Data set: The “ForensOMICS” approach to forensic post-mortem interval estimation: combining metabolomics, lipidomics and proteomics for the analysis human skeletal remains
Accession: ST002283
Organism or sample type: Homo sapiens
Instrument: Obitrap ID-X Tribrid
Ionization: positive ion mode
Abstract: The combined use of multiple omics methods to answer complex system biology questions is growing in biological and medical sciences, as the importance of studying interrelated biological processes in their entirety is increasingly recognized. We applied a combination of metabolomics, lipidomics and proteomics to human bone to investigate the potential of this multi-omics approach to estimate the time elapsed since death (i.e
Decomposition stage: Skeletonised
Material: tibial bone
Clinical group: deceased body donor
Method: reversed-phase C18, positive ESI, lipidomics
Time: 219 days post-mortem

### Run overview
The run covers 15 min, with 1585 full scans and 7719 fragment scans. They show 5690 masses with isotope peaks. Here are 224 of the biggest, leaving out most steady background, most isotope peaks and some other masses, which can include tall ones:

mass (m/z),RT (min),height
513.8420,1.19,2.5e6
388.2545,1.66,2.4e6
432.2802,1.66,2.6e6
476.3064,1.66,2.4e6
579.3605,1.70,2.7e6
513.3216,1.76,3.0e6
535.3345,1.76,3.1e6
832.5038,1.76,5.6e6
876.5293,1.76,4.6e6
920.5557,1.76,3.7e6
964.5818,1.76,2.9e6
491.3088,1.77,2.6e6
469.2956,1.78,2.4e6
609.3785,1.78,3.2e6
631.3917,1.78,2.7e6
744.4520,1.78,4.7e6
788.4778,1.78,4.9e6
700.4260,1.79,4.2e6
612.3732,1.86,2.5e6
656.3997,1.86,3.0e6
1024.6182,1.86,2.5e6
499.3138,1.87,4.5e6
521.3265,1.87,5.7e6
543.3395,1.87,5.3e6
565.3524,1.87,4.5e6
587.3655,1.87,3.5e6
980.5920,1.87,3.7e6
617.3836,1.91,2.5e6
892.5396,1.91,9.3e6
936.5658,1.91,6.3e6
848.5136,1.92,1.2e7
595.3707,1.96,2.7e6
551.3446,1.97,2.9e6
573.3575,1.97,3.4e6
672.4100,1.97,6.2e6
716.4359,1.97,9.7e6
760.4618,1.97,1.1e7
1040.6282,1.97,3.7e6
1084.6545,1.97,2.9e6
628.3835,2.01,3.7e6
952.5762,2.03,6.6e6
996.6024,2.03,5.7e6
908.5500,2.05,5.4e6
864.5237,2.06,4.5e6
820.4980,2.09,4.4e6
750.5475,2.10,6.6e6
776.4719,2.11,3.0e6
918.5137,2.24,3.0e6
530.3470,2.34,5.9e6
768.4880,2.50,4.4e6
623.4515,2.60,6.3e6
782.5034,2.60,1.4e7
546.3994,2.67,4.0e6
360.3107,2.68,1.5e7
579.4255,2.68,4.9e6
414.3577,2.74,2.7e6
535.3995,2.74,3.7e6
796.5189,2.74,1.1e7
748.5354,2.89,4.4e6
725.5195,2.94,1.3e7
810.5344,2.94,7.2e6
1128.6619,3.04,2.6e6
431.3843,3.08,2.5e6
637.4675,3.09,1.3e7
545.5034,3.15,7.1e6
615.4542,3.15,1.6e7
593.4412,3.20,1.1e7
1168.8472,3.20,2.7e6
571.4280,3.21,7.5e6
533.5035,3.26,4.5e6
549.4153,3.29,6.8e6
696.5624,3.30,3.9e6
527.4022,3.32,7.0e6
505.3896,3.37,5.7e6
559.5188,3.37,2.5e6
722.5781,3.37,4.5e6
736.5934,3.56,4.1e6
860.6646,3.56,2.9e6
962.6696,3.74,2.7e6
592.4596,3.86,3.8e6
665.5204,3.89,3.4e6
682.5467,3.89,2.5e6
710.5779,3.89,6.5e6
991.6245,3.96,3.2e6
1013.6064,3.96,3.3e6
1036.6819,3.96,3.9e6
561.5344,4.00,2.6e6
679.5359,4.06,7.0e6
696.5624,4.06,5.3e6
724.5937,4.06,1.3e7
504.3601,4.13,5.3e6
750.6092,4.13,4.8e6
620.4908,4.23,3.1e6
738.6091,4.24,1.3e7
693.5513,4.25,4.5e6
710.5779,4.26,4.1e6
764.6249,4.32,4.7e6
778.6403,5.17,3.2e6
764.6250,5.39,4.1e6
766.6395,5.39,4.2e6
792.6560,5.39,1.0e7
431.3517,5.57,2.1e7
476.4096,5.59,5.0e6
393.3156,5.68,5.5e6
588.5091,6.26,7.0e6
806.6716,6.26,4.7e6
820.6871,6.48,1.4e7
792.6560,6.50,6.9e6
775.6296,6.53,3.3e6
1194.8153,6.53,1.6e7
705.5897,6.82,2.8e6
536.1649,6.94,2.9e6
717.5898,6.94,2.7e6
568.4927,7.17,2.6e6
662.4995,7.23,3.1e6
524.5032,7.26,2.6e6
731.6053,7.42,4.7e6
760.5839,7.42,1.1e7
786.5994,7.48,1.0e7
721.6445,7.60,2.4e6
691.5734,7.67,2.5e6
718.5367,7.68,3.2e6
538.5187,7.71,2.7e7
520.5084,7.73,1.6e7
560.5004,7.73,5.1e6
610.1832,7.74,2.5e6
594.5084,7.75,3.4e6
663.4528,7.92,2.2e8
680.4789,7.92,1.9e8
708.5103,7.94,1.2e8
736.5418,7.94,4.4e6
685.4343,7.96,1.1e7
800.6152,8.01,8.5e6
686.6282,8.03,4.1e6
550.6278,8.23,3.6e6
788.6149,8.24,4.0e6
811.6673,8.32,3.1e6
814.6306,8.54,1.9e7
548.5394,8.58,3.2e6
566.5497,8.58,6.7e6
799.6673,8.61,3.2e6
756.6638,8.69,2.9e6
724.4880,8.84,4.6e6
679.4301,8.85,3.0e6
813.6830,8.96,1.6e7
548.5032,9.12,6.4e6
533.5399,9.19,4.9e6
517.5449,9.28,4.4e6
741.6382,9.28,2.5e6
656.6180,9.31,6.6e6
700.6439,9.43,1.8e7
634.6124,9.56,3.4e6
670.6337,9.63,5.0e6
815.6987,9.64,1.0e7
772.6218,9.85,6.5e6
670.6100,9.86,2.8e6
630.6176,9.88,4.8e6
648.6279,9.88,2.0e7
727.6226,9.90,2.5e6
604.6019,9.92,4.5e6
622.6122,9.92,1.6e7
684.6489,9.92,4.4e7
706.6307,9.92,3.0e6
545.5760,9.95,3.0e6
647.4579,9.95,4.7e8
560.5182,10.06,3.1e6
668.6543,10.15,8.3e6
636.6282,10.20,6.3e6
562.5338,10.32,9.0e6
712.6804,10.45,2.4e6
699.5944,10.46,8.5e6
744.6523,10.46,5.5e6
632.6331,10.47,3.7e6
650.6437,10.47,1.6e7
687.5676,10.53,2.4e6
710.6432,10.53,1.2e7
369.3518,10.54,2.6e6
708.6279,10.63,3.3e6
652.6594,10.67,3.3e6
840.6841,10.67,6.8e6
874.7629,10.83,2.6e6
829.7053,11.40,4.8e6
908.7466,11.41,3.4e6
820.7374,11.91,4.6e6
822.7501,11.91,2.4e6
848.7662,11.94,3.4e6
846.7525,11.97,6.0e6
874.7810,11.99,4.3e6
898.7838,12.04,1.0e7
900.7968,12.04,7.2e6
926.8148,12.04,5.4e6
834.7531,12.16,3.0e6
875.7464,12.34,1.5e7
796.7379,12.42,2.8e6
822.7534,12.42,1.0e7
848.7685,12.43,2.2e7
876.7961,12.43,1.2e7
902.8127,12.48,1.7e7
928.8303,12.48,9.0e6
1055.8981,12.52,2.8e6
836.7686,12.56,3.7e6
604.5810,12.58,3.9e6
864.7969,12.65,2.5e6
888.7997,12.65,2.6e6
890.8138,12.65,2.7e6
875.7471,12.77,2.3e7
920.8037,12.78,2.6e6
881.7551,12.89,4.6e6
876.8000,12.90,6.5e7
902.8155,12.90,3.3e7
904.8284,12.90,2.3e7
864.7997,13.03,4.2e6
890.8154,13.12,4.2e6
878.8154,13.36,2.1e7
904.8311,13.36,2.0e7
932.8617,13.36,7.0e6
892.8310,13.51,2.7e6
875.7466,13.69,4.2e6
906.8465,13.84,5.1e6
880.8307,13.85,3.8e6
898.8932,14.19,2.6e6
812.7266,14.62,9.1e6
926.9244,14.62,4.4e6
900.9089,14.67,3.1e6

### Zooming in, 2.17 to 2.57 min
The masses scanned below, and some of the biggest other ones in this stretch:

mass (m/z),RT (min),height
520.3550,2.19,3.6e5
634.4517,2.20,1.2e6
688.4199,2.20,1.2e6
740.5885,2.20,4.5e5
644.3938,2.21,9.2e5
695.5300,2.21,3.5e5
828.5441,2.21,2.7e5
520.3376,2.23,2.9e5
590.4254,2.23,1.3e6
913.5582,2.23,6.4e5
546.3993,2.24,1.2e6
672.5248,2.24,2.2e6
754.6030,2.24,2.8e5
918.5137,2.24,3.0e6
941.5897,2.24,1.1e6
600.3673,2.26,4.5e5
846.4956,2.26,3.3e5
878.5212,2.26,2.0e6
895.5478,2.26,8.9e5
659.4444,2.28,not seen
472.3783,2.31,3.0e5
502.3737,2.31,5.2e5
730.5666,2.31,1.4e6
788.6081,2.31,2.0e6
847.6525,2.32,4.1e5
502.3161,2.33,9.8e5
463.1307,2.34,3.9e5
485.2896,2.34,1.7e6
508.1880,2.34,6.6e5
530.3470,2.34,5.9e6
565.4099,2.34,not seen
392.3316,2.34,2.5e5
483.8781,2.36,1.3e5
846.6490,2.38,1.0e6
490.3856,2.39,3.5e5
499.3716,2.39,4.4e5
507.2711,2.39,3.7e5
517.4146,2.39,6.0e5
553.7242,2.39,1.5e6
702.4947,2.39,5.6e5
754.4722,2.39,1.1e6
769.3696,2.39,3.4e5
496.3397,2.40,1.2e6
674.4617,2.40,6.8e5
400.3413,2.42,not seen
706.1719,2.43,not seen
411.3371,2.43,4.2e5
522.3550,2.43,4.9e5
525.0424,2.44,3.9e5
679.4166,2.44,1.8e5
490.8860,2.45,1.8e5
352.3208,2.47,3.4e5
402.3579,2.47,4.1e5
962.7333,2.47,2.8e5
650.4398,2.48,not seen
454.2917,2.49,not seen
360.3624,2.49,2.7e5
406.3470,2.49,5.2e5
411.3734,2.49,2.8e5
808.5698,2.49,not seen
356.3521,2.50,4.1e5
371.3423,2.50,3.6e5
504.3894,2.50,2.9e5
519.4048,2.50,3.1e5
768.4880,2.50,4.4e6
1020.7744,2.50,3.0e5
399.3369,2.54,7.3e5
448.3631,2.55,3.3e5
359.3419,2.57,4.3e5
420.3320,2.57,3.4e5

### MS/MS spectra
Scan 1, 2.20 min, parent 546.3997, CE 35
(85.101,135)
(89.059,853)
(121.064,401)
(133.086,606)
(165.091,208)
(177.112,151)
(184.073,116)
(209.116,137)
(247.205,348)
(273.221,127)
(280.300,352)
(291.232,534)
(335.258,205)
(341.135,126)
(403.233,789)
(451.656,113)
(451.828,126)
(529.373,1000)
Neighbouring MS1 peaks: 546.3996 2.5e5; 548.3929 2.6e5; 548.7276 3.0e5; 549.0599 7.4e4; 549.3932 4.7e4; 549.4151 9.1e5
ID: Ion formula C29H56NO8+; adduct and structure open. Confidence 1.00. Likely class: Benzene and substituted derivatives.
Peak assignments:
- 85.101 C6H13+
- 121.064 C8H9O+
- 165.091 C10H13O2+
- 209.116 C12H17O3+
- 247.205 C17H27O+
- 273.221 C19H29O+
- 280.300 C19H38N+
- 291.232 C19H31O2+
- 529.373 C29H53O8+ loss of NH3

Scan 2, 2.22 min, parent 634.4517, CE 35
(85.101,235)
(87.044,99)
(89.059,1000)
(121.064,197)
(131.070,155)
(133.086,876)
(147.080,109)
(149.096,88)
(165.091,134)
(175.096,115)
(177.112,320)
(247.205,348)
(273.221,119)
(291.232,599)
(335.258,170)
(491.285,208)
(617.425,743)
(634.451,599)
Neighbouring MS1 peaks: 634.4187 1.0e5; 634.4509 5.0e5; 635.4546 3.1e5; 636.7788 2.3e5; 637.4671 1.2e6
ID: Level 3: C33H60O10 | [M+NH4]+ | Nonoxynol-9 or isomer | CCCCCCCCCc1ccc(OCCOCCOCCOCCOCCOCCOCCOCCOCCO)cc1. Belongs to Benzenoids > Phenol ethers.
Peak assignments:
- 85.101 C6H13+
- 87.044 C4H7O2+
- 89.059 C4H9O2+
- 121.064 C8H9O+
- 131.070 C6H11O3+
- 147.080 C10H11O+
- 149.096 C10H13O+
- 165.091 C10H13O2+
- 175.096 C8H15O4+
- 177.112 C8H17O4+
- 247.205 C17H27O+
- 273.221 C19H29O+
- 291.232 C19H31O2+
- 335.258 C21H35O3+
- 491.285 C24H43O10+
- 617.425 C33H61O10+ loss of NH3
- 634.451 C33H64NO10+ precursor

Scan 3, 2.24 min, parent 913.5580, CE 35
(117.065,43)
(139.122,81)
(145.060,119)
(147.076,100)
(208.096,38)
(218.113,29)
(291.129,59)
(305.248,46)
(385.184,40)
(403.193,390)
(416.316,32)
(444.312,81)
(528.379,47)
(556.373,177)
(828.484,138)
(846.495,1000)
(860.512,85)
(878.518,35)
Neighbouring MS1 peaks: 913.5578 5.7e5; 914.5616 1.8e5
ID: Ion C43H77N8O13+, likely [M+NH4]+ of C43H73N7O13; structure open. Confidence 0.78.
Chance of each structure for C43H73N7O13 [M+NH4]+:
- Verucopeptin, CCC(C)CC(C)CC(C)C=C(C)C1OC(O)(C(C)(O)C(=O)NC2C(=O)N3NCCCC3C(=O)N(O)CC(=O)N(C)CC(=O)NCC(=O)N(C)CC(=O)OC2C(C)C)CCC1OC, p=0.44
- CCC(C)CC(C)CC(C)C=C(C)C(O)C(CCC(=O)C(C)(O)C(=O)N1C(=O)CN(C)C(=O)CNC(=O)CN(C)C(=O)CN(O)C(=O)C2CCCNN2C(=O)C1C(O)C(C)C)OC, p=0.04
- something else, p=0.52
Peak assignments:
- 117.065 C4H9N2O2+
- 139.122 C8H15N2+
- 145.060 C5H9N2O3+
- 147.076 C5H11N2O3+
- 403.193 C15H27N6O7+
- 528.379 C31H50N3O4+
- 556.373 C32H50N3O5+
- 828.484 C42H66N7O10+
- 846.495 C42H68N7O11+
- 860.512 C43H70N7O11+ loss of 2 H2O + NH3

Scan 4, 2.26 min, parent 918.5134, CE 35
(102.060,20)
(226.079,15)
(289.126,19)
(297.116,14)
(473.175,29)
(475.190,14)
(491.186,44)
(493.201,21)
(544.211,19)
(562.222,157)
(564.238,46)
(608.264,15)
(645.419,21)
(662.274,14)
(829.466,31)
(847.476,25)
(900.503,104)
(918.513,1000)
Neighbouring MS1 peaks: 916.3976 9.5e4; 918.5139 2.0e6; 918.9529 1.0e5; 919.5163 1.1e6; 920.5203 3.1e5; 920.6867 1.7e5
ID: Appears at about the same time as scan 3, and together they fit one molecule, C43H73N7O13, as [M+NH4]+ there and [M+Na]+ here. Tentatively Verucopeptin, CCC(C)CC(C)CC(C)C=C(C)C1OC(O)(C(C)(O)C(=O)NC2C(=O)N3NCCCC3C(=O)N(O)CC(=O)N(C)CC(=O)NCC(=O)N(C)CC(=O)OC2C(C)C)CCC1OC or a related isomer (C43H73N7O13, [M+Na]+). Confidence 0.52.
Chance of each structure for C43H73N7O13 [M+Na]+:
- Verucopeptin, CCC(C)CC(C)CC(C)C=C(C)C1OC(O)(C(C)(O)C(=O)NC2C(=O)N3NCCCC3C(=O)N(O)CC(=O)N(C)CC(=O)NCC(=O)N(C)CC(=O)OC2C(C)C)CCC1OC, p=0.41
- CCC(C)CC(C)CC(C)C=C(C)C(O)C(CCC(=O)C(C)(O)C(=O)N1C(=O)CN(C)C(=O)CNC(=O)CN(C)C(=O)CN(O)C(=O)C2CCCNN2C(=O)C1C(O)C(C)C)OC, p=0.08
- something else, p=0.51
Peak assignments:
- 226.079 C7H13N3NaO4+
- 289.126 C12H18N4NaO3+
- 900.503 C43H71N7NaO12+ loss of H2O
- 918.513 C43H73N7NaO13+ precursor

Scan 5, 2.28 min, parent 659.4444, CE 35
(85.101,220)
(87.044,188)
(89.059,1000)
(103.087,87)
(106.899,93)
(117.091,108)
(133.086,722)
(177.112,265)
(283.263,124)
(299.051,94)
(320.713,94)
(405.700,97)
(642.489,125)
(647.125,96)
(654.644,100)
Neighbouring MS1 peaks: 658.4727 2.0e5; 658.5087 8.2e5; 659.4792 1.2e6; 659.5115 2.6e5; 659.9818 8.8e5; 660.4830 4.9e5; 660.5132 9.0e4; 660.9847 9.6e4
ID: Small ions: 117.091 C6H13O2+, 103.087 C4H11N2O+, 89.059 C4H9O2+, 87.044 C4H7O2+, 85.101 C6H13+. Candidate ion formulas, none certain: C34H63N2O10+ 0.09. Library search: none.

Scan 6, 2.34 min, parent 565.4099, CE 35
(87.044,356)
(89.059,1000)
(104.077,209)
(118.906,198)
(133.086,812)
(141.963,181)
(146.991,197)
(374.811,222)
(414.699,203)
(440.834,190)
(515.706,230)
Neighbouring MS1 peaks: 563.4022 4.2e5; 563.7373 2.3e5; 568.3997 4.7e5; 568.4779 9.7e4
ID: Small ions: 89.059 C4H9O2+, 87.044 C4H7O2+. Candidate ion formulas, none certain: C33H57O7+ 0.13. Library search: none.

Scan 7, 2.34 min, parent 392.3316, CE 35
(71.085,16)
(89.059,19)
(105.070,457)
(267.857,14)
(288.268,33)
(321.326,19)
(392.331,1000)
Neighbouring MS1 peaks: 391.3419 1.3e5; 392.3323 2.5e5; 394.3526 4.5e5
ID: Small ions: 105.070 C8H9+. Candidate ion formulas, none certain: C28H42N+ 0.23. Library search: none.

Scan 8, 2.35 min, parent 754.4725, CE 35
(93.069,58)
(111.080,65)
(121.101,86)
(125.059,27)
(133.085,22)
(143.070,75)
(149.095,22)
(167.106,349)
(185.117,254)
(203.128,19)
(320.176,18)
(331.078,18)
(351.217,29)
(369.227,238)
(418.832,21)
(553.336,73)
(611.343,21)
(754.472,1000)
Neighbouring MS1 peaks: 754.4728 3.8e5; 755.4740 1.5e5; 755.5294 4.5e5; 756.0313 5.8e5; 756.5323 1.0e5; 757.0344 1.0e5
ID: Ion formula C40H68NO12+; adduct and structure open. Confidence 1.00. Likely class: Macrolides and analogues.
Peak assignments:
- 93.069 C7H9+
- 111.080 C7H11O+
- 121.101 C9H13+
- 125.059 C7H9O2+
- 143.070 C7H11O3+
- 149.095 C10H13O+
- 167.106 C10H15O2+
- 185.117 C10H17O3+
- 369.227 C20H33O6+
- 553.336 C30H49O9+
- 611.343 C32H51O11+
- 754.472 C40H68NO12+ precursor

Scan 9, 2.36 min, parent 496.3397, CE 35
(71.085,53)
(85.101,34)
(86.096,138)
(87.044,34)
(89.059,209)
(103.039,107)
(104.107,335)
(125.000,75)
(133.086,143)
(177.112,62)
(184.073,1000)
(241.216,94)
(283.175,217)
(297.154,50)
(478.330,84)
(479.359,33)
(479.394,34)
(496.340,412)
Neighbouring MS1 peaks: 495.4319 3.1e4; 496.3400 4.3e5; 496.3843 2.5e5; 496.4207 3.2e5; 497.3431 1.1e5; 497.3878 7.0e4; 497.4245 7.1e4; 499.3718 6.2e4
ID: Ion formula C24H51NO7P+; adduct and structure open. Confidence 1.00. Likely class: Glycerophospholipids.
Peak assignments:
- 71.085 C5H11+
- 86.096 C5H12N+
- 103.039 C4H7O3+
- 104.107 C5H14NO+
- 125.000 C2H6O4P+
- 184.073 C5H15NO4P+
- 241.216 C15H29O2+
- 496.340 C24H51NO7P+ precursor

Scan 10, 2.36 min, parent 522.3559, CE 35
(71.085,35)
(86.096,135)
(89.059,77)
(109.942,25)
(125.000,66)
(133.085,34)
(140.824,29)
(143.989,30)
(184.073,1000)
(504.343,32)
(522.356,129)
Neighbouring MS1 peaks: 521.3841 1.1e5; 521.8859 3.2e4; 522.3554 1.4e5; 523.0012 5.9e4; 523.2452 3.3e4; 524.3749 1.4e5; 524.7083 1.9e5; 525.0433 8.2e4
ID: Ion formula C26H53NO7P+; adduct and structure open. Confidence 1.00. Likely class: Glycerophospholipids.
Peak assignments:
- 86.096 C5H12N+
- 125.000 C2H6O4P+
- 184.073 C5H15NO4P+
- 522.356 C26H53NO7P+ precursor

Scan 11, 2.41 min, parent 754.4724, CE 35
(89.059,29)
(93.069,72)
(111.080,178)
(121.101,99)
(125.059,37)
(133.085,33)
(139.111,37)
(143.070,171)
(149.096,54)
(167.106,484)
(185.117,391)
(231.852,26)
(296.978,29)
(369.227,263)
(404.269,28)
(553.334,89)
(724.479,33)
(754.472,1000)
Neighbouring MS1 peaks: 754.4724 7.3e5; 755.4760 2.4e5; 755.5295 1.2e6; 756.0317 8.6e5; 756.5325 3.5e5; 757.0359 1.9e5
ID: Ion formula C40H68NO12+; adduct and structure open. Confidence 1.00. Likely class: Macrolides and analogues.
Peak assignments:
- 89.059 C4H9O2+
- 93.069 C7H9+
- 111.080 C7H11O+
- 121.101 C9H13+
- 125.059 C7H9O2+
- 139.111 C9H15O+
- 143.070 C7H11O3+
- 149.096 C10H13O+
- 167.106 C10H15O2+
- 185.117 C10H17O3+
- 369.227 C20H33O6+
- 553.334 C30H49O9+
- 754.472 C40H68NO12+ precursor

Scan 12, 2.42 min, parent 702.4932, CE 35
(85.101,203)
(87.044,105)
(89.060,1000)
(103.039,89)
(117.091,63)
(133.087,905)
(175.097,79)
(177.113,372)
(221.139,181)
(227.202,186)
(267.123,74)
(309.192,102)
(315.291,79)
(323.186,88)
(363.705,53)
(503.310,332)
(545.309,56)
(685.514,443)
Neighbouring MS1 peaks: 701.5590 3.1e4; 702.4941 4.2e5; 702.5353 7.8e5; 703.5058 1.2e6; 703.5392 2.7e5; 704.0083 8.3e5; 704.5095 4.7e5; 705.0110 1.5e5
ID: Small ions: 103.039 C4H7O3+, 87.044 C4H7O2+, 85.101 C6H13+. No confident formula. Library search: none. The spectrum may be mixed.

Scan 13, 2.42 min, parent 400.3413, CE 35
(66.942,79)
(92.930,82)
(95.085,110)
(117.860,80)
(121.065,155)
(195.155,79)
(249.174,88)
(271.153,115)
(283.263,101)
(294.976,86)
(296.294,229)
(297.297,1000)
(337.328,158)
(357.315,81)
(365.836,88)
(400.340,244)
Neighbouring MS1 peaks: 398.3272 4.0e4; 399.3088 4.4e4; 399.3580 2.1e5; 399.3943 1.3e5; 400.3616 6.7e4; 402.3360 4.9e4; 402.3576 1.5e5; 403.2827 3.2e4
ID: Best ion formula, uncertain: C23H46NO4+. A better scan would help confirm this.

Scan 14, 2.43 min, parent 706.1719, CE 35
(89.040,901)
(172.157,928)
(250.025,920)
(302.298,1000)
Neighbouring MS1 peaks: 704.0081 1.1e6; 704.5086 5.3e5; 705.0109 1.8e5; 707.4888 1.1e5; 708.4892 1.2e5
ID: Likely siloxane background ion. A better scan would help confirm this. Confidence 0.93.

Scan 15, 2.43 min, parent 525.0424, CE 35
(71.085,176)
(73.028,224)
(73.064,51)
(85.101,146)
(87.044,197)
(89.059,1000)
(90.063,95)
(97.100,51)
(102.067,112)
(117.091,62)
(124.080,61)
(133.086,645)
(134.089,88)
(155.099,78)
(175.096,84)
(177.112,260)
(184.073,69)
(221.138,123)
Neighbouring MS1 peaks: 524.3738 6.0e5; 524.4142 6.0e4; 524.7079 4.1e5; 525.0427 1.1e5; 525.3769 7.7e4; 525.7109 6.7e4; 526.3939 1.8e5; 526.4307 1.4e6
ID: Small ions: 117.091 C6H13O2+, 97.100 C7H13+, 89.059 C4H9O2+, 87.044 C4H7O2+, 85.101 C6H13+, 73.064 C4H9O+, 73.028 C3H5O2+, 71.085 C5H11+. No confident formula. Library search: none. The spectrum may be mixed.

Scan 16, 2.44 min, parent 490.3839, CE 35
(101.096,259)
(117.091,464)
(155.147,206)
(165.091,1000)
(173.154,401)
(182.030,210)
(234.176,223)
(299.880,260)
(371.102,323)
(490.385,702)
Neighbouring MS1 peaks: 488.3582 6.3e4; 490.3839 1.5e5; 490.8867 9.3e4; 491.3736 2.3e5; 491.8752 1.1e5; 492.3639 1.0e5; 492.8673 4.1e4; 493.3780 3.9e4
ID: Small ions: 173.154 C10H21O2+, 165.091 C10H13O2+, 117.091 C6H13O2+, 101.096 C6H13O+. No confident formula. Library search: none.

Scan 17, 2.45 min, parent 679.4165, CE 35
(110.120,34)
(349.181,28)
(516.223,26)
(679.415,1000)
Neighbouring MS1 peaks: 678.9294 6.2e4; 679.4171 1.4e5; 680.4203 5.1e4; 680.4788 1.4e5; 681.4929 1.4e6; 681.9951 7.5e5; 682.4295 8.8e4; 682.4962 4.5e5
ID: Ion formula C39H60NaO8+; adduct and structure open. This ion alone may not settle the call.

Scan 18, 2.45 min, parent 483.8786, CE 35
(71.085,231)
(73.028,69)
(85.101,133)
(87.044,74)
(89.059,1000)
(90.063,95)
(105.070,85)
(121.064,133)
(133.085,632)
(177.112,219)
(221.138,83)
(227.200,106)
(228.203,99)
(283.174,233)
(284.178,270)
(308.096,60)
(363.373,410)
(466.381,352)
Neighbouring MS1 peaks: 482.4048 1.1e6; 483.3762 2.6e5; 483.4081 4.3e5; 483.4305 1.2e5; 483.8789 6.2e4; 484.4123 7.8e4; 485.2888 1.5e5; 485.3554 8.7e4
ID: Small ions: 121.064 C8H9O+, 105.070 C8H9+, 89.059 C4H9O2+, 87.044 C4H7O2+, 85.101 C6H13+, 73.028 C3H5O2+, 71.085 C5H11+. No confident formula. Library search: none. The spectrum may be mixed.

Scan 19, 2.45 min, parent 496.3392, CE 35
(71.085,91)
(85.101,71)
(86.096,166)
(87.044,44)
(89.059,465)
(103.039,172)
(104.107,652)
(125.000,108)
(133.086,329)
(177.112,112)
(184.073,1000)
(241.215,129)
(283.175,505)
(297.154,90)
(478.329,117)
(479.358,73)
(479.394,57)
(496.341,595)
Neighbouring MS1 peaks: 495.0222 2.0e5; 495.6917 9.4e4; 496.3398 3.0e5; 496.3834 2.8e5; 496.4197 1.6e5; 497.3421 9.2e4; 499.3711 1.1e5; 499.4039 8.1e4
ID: Ion formula C24H51NO7P+; adduct and structure open. Confidence 0.99. Likely class: Glycerophospholipids.
Peak assignments:
- 71.085 C5H11+
- 85.101 C6H13+
- 86.096 C5H12N+
- 87.044 C4H7O2+
- 103.039 C4H7O3+
- 104.107 C5H14NO+
- 125.000 C2H6O4P+
- 184.073 C5H15NO4P+
- 241.215 C15H29O2+
- 478.329 C24H49NO6P+ loss of H2O
- 496.341 C24H51NO7P+ precursor

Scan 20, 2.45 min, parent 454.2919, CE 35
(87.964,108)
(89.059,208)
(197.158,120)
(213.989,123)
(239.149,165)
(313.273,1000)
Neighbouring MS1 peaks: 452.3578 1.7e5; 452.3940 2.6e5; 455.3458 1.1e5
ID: Fragments are those of a lysophosphatidylethanolamine. Mass fits LPE 16:0, C21H44NO7P, as [M+H]+.
Peak assignments:
- 89.059 C4H9O2+
- 313.273 C19H37O3+

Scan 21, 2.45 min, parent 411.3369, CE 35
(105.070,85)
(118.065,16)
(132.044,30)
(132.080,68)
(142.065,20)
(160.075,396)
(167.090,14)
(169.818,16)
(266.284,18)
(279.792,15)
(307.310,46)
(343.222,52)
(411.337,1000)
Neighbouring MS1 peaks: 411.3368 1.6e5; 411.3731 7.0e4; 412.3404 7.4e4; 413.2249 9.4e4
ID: Candidate ion formulas, none certain: C27H43N2O+ 0.62. Top candidate: [M+H]+ of C27H42N2O. If C27H43N2O+: peaks explained: 307.310 C20H39N2+, 266.284 C18H36N+, 160.075 C10H10NO+, 142.065 C10H8N+, 132.080 C9H10N+, 132.044 C8H6NO+, 118.065 C8H8N+, 105.070 C8H9+. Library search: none.

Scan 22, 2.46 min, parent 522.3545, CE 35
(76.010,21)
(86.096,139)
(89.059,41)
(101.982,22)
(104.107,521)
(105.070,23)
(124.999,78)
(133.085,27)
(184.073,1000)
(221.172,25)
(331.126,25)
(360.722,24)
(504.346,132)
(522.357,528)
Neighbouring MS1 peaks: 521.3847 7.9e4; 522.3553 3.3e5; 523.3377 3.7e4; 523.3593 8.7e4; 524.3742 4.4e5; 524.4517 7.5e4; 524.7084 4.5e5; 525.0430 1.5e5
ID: LPC 18:1, C26H52NO7P, [M+H]+; lysophosphatidylcholine by its class-specific fragments.
Peak assignments:
- 86.096 C5H12N+
- 104.107 C5H14NO+
- 124.999 C2H6O4P+
- 184.073 C5H15NO4P+
- 522.357 C26H53NO7P+ precursor

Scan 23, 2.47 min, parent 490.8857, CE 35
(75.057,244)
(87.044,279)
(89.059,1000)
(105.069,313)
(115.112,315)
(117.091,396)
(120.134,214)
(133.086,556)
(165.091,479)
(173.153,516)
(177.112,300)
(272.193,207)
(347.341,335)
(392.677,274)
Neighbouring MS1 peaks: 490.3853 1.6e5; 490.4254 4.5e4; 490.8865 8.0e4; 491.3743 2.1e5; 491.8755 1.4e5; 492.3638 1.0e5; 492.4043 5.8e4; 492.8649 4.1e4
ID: Small ions: 173.153 C10H21O2+, 165.091 C10H13O2+, 117.091 C6H13O2+, 115.112 C7H15O+, 105.069 C8H9+, 89.059 C4H9O2+, 87.044 C4H7O2+. No confident formula. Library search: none. The spectrum may be mixed.

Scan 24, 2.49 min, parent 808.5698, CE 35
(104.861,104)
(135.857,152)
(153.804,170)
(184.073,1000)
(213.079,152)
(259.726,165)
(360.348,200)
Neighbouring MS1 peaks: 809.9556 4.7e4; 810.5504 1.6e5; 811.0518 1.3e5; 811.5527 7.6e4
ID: Best ion formula, uncertain: C42H83NO11P+. Confidence 0.59.
Chance of each structure for C42H82NO11P [M+H]+:
- CCCCCCCCCCCCCCCC(=O)OCC(COP(=O)([O-])OCC[N+](C)(C)C)OC(=O)CCCCCCCC1OOC(CCCCCCCC)O1, p=0.43
- something else, p=0.57
Peak assignments:
- 184.073 C5H15NO4P+

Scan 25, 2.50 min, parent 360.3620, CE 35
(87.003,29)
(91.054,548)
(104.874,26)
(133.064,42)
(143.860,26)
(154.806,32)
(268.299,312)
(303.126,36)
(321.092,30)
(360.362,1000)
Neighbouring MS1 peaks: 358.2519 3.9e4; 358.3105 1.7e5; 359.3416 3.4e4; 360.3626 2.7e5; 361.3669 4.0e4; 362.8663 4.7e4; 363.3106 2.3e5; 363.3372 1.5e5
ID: Ion formula C25H46N+; adduct and structure open. Confidence 1.00. Likely class: Benzene and substituted derivatives.
Peak assignments:
- 91.054 C7H7+
- 268.299 C18H38N+ loss of C7H8
- 360.362 C25H46N+ precursor

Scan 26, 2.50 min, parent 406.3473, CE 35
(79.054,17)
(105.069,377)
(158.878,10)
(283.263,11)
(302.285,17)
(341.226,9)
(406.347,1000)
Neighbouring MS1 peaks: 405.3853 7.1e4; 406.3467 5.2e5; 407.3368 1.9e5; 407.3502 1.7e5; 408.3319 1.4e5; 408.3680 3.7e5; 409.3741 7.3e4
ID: Small ions: 105.069 C8H9+. Candidate ion formulas, none certain: C29H44N+ 0.10. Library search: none.

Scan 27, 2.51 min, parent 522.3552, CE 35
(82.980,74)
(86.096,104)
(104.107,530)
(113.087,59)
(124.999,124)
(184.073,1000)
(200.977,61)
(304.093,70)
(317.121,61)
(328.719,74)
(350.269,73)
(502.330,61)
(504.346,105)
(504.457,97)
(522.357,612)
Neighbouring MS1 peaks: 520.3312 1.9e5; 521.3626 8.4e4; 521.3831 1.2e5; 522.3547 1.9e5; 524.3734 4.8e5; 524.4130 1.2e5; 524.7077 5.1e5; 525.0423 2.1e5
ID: Fragments are those of a lysophosphatidylcholine. Mass fits LPC 18:1, C26H52NO7P, as [M+H]+. The chain is known only by its carbons and double bonds.
Peak assignments:
- 86.096 C5H12N+
- 104.107 C5H14NO+
- 124.999 C2H6O4P+
- 184.073 C5H15NO4P+
- 522.357 C26H53NO7P+ precursor

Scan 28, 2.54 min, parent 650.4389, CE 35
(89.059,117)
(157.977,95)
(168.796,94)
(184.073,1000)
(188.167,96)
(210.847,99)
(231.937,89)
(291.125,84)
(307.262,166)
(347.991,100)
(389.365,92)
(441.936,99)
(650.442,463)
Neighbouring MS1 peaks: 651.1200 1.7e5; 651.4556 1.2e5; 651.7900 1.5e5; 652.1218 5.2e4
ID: Best ion formula, uncertain: C33H65NO9P+. Confidence 0.85. Likely class: Glycerophospholipids.
Peak assignments:
- 184.073 C5H15NO4P+
- 307.262 C20H35O2+
- 650.442 C33H65NO9P+ precursor

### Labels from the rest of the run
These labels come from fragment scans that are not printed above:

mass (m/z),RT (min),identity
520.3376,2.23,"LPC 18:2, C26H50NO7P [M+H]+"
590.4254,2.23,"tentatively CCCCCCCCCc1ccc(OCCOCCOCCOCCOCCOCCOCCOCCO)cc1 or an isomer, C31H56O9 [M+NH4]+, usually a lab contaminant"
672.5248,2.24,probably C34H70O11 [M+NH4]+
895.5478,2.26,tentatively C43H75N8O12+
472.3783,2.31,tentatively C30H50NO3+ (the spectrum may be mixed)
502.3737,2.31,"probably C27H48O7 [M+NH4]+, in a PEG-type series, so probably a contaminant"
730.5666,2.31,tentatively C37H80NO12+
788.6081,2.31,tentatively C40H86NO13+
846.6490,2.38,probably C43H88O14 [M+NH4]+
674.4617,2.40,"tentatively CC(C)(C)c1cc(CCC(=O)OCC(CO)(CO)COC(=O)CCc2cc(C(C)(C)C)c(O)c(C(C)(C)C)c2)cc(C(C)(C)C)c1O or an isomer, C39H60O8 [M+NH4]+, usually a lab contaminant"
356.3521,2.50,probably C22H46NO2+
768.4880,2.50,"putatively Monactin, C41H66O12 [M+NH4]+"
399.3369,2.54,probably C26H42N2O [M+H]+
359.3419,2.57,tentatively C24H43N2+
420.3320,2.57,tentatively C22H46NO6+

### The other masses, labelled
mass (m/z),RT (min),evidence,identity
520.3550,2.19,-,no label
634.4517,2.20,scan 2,"tentatively Nonoxynol-9 or an isomer, C33H60O10 [M+NH4]+, usually a lab contaminant"
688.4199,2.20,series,"probably a PEG-type polymer or detergent, in a series with steps of C2H4O"
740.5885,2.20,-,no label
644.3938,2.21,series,"probably a PEG-type polymer or detergent, in a series with steps of C2H4O"
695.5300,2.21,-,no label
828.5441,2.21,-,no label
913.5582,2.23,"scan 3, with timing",probably [M+NH4]+ of the molecule that gives 918.5137 (tentatively Verucopeptin or an isomer)
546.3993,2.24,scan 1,"C29H56NO8+, in a PEG-type series, so probably a contaminant"
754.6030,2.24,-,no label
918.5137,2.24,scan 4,"tentatively Verucopeptin or an isomer, C43H73N7O13 [M+Na]+"
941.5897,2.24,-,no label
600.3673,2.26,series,"probably a PEG-type polymer or detergent, in a series with steps of C2H4O"
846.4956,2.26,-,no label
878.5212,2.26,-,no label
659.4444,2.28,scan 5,no label
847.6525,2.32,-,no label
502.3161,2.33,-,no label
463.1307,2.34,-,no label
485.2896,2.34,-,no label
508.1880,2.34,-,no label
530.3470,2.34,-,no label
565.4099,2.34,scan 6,no label
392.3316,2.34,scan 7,no label
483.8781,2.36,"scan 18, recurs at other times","no label (perhaps background, or a peak's tail)"
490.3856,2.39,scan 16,no label
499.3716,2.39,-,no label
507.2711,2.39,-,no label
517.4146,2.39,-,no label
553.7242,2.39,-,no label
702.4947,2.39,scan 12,no label
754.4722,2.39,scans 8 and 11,C40H68NO12+
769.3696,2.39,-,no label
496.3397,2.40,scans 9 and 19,C24H51NO7P+
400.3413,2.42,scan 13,"tentatively C23H46NO4+ (not in the survey scan, so doubtful)"
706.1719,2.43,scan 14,"probably a siloxane background ion (not in the survey scan, so doubtful)"
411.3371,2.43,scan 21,no label
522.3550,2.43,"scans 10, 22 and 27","LPC 18:1, C26H52NO7P [M+H]+"
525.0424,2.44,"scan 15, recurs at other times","no label (perhaps background, or a peak's tail)"
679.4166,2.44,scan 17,probably C39H60NaO8+
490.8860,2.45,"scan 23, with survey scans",probably an isotope peak of 490.3856
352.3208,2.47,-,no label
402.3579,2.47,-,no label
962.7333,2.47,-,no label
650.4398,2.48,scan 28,"tentatively C33H65NO9P+ (not in the survey scan, so doubtful)"
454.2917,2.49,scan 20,"LPE 16:0, C21H44NO7P [M+H]+ (not in the survey scan, so doubtful)"
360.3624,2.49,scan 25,C25H46N+
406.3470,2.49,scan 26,no label
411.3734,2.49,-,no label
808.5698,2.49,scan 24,"tentatively C42H83NO11P+ (not in the survey scan, so doubtful)"
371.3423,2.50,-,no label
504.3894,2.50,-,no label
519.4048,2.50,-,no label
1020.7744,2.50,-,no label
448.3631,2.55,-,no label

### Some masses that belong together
- At 2.24 min, 2 masses probably come from one molecule, tentatively Verucopeptin or an isomer (C43H73N7O13): 918.5137 [M+Na]+ and 913.5582 [M+NH4]+.